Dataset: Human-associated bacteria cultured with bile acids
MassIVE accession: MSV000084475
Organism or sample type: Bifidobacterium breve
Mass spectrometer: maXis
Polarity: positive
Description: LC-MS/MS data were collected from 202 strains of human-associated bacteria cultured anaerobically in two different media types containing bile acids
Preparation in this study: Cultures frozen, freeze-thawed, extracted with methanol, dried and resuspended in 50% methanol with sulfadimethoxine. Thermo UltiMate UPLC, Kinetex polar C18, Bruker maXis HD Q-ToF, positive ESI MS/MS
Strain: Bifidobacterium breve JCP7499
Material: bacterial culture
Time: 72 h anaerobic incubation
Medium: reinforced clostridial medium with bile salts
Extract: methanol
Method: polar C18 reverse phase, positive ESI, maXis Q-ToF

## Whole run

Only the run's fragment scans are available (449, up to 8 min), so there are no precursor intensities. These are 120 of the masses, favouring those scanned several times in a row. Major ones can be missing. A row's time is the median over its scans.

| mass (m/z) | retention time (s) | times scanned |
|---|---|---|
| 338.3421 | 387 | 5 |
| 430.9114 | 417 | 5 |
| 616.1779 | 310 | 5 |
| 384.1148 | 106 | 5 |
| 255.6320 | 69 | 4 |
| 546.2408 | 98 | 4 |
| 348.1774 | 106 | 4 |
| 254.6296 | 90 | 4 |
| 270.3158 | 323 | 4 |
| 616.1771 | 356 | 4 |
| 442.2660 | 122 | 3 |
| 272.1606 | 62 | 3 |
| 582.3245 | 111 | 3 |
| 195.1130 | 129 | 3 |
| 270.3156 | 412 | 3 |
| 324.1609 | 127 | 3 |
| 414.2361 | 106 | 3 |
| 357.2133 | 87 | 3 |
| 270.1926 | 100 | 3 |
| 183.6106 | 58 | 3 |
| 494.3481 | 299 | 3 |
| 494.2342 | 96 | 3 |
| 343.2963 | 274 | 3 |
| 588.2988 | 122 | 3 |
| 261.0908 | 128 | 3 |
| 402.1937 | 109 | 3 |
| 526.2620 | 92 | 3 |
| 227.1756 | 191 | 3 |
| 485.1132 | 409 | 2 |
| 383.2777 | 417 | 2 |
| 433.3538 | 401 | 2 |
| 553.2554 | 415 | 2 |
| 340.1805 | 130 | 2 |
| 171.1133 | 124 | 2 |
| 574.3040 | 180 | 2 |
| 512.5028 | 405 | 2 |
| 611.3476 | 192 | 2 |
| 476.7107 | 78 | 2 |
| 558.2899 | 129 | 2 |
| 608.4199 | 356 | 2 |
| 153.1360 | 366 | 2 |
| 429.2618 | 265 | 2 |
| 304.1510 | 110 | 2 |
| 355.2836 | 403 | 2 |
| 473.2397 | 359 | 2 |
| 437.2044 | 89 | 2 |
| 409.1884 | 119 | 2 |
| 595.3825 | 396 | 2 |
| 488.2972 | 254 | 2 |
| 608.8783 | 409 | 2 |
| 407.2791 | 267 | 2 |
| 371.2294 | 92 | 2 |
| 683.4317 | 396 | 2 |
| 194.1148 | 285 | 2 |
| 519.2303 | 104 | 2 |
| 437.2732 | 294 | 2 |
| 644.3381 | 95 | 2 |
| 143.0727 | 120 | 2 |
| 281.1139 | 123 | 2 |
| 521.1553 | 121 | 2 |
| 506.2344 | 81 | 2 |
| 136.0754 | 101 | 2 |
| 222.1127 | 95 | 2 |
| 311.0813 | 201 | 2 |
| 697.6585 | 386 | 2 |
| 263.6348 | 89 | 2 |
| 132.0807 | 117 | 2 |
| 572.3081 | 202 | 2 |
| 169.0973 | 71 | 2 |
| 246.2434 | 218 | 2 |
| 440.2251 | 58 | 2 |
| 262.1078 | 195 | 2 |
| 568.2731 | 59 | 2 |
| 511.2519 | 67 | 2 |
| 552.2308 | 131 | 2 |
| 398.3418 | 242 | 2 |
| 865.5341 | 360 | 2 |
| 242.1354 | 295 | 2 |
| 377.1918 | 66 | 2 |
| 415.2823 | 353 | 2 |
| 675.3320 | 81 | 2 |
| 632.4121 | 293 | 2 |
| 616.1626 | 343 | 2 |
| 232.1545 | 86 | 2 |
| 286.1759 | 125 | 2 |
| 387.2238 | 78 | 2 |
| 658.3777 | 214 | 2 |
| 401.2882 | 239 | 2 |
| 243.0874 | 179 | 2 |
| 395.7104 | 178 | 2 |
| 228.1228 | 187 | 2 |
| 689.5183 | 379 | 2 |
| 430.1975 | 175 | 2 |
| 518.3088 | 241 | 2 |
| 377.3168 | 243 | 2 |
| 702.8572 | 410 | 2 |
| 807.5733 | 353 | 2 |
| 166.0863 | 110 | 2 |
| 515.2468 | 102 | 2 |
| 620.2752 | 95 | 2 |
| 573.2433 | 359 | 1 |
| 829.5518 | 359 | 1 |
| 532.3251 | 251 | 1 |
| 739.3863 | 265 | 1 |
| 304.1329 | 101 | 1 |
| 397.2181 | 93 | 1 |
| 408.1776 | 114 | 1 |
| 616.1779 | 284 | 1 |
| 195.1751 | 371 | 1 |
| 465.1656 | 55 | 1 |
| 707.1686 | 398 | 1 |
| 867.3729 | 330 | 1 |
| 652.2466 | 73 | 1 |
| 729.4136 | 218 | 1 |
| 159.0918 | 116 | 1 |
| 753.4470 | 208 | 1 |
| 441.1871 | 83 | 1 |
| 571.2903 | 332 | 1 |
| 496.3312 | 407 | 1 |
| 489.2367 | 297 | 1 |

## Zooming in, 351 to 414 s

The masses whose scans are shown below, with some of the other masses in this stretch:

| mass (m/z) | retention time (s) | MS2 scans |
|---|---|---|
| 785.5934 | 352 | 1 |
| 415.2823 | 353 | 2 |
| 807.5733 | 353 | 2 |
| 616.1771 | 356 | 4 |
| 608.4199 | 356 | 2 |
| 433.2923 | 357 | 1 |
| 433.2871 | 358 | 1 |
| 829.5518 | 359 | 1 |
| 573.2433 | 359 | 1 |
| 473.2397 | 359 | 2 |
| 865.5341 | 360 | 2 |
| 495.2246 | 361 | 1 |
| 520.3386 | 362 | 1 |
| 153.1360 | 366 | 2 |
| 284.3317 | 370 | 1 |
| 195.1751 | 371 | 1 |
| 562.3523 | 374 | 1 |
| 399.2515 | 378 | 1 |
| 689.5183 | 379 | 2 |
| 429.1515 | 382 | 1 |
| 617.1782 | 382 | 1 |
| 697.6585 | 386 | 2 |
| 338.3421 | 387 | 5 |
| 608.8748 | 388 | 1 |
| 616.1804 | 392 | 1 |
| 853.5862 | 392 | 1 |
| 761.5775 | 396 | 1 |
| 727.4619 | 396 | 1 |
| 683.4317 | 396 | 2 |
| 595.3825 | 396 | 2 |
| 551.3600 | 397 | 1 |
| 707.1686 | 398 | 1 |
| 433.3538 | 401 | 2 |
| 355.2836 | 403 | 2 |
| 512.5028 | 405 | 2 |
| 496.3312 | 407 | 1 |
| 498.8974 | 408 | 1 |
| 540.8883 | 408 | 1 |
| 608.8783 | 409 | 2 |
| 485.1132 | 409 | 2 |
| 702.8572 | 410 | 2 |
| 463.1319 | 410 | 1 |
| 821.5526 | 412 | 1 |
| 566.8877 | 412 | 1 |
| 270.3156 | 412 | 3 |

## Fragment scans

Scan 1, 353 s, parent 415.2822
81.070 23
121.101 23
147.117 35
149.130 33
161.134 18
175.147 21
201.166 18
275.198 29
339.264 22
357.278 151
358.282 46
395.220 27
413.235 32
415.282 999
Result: [M+Na]+ of C24H40O4; probably Deoxycholic acid, CC(CCC(=O)O)C1CCC2C3CCC4CC(O)CCC4(C)C3CC(O)C12C or a near isomer. Class: Steroids and steroid derivatives.
Chance of each structure for C24H40O4 [M+Na]+:
  33% Deoxycholic acid, CC(CCC(=O)O)C1CCC2C3CCC4CC(O)CCC4(C)C3CC(O)C12C
  8% CC(CCC(=O)O)C1CCC2C3CCC4CC(O)CCC4(C)C3C(O)CC12C
  4% CC(CCC(=O)O)C1CC(O)C2C3CCC4CC(O)CCC4(C)C3CCC12C
  4% Avideoxycholic acid, CC(CCC(=O)O)C1C(O)CC2C3CCC4CC(O)CCC4(C)C3CCC21C
  3% 1beta,3alpha-Dihydroxy-5beta-cholan-24-oic Acid, CC(CCC(=O)O)C1CCC2C3CCC4CC(O)CC(O)C4(C)C3CCC12C
  48% not listed

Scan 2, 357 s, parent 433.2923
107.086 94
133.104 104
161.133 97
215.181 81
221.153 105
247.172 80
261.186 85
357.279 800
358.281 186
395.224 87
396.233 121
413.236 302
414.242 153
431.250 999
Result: The ion is C24H42NaO5+. This ion alone may not settle the call. Some main peaks are unassigned, so the spectrum may be mixed.

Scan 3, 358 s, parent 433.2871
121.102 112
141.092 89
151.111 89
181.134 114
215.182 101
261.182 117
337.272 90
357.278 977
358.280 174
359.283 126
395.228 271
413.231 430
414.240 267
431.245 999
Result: Small ions: 141.092 C8H13O2+. No formula scored well. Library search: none.

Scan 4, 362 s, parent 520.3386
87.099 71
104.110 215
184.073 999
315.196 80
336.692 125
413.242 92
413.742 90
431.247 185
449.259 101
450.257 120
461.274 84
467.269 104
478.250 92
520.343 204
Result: A weak lead: LPC 18:2, C26H50NO7P, [M+H]+.

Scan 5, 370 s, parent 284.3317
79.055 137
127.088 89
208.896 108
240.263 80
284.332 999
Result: Best ion formula, uncertain: C19H42N+.

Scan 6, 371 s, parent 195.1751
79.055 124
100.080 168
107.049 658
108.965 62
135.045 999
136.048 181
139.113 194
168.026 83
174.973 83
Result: Mass differences fit C4H8 to 139.113. C13H23O+; most likely C13H22O as [M+H]+. No structure assigned. Some main peaks are unassigned, so the spectrum may be mixed.

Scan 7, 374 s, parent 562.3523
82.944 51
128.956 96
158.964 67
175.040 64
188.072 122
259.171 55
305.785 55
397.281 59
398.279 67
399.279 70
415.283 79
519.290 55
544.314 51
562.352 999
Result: The ion is C33H49NNaO5+. A better scan would help confirm this.

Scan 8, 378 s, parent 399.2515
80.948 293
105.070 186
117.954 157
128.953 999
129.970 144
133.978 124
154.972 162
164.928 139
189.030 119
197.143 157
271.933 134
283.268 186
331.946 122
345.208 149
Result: Small ions: 105.070 C8H9+. No formula scored well. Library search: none.

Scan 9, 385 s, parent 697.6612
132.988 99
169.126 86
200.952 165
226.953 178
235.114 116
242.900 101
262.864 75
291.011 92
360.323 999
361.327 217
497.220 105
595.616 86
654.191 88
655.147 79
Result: Best ion formula, uncertain: C44H86N2NaO2+. A better scan would help confirm this.

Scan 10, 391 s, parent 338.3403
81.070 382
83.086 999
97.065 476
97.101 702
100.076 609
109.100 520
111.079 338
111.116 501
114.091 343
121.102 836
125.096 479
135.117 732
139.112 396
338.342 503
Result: C22H44NO+; most likely C22H43NO as [M+H]+. No structure assigned.

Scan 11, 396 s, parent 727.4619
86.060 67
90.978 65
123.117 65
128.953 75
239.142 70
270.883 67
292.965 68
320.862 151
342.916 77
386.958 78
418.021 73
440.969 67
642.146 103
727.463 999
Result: Small ions: 123.117 C9H15+, 86.060 C4H8NO+. No formula scored well. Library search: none.

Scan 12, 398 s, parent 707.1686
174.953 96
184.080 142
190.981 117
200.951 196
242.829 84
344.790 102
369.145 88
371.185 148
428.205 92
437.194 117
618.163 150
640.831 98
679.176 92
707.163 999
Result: Mass differences fit CO to 679.176. No formula scored well. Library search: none.

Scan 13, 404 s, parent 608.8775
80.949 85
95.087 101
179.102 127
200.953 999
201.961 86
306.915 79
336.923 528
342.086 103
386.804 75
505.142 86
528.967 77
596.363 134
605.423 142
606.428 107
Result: Likely inorganic or metal-containing ion. A better scan would help confirm this.

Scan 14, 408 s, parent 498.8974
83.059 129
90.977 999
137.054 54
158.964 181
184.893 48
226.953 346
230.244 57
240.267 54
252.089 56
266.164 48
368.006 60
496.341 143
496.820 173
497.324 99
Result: Likely salt cluster ion. A better scan would help confirm this.

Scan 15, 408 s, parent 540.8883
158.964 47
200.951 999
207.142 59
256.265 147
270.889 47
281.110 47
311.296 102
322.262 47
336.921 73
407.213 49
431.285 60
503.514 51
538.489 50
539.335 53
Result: Likely inorganic or metal-containing ion. A better scan would help confirm this.

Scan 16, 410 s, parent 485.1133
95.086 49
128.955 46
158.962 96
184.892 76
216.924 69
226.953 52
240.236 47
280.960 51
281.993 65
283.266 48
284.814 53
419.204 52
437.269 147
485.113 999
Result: The ion is C23H21F3N2NaO3S+. This ion alone may not settle the call.

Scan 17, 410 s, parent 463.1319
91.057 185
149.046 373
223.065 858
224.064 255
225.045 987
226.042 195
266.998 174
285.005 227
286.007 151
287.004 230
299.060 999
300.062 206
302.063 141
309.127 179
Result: No formula scored well. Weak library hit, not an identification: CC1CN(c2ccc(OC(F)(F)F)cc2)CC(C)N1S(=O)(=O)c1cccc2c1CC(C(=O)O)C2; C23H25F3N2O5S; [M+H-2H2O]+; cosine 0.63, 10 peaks.

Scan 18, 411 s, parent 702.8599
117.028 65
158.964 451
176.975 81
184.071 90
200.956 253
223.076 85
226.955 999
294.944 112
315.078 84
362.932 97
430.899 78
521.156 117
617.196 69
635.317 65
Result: Likely salt cluster ion. A better scan would help confirm this.

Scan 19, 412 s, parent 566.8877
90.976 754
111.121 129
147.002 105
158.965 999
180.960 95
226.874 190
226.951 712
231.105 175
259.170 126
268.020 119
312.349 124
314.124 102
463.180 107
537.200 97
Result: Likely salt cluster ion. A better scan would help confirm this.

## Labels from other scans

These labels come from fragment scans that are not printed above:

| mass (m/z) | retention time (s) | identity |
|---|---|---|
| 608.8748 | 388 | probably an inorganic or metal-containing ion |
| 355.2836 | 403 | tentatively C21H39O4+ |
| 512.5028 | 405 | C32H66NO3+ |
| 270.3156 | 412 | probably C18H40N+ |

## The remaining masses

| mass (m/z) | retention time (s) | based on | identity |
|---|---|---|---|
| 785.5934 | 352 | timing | probably [2M+H]+ of the molecule that gives 415.2823 (likely Deoxycholic acid or an isomer) |
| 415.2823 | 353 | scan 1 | likely Deoxycholic acid or an isomer, C24H40O4 [M+Na]+ |
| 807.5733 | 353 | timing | probably [2M+Na]+ of the molecule that gives 415.2823 (likely Deoxycholic acid or an isomer) |
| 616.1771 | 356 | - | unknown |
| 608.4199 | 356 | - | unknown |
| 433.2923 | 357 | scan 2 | probably C24H42NaO5+ (the spectrum may be mixed) |
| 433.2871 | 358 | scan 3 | unknown |
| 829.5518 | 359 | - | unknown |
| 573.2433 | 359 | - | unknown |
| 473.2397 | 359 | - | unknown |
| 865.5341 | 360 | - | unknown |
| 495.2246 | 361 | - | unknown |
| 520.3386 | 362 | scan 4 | tentatively LPC 18:2, C26H50NO7P [M+H]+ |
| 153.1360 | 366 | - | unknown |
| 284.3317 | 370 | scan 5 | tentatively C19H42N+ |
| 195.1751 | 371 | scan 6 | probably C13H22O [M+H]+ (the spectrum may be mixed) |
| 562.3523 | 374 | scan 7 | probably C33H49NNaO5+ |
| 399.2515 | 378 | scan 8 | unknown |
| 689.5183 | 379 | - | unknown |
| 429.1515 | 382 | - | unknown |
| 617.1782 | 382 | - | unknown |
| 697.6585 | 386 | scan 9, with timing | probably [2M+Na]+ of the molecule that gives 338.3421 (C22H43NO) |
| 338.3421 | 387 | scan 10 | probably C22H43NO [M+H]+ |
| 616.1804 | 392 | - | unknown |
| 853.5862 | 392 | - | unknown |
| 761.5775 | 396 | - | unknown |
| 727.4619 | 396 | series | probably a PEG-type polymer or detergent, in a series with steps of C2H4O |
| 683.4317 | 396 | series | probably a PEG-type polymer or detergent, in a series with steps of C2H4O |
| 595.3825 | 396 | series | probably a PEG-type polymer or detergent, in a series with steps of C2H4O |
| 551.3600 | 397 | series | probably a PEG-type polymer or detergent, in a series with steps of C2H4O |
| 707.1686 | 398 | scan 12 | unknown |
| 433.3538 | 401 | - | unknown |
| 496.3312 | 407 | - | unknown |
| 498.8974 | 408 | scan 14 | probably a salt cluster ion |
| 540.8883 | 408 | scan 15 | probably an inorganic or metal-containing ion |
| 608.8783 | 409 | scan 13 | probably an inorganic or metal-containing ion |
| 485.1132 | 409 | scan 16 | probably C23H21F3N2NaO3S+ |
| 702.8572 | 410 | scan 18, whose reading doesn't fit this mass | unknown |
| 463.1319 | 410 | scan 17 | unknown |
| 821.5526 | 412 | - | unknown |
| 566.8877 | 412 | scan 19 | probably a salt cluster ion |

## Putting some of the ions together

- At 353 s, 3 masses probably come from one molecule, likely Deoxycholic acid or an isomer (C24H40O4): 415.2823 [M+Na]+, 785.5934 [2M+H]+ and 807.5733 [2M+Na]+.
- At 387 s, 2 masses probably come from one molecule, C22H43NO: 338.3421 [M+H]+ and 697.6585 [2M+Na]+.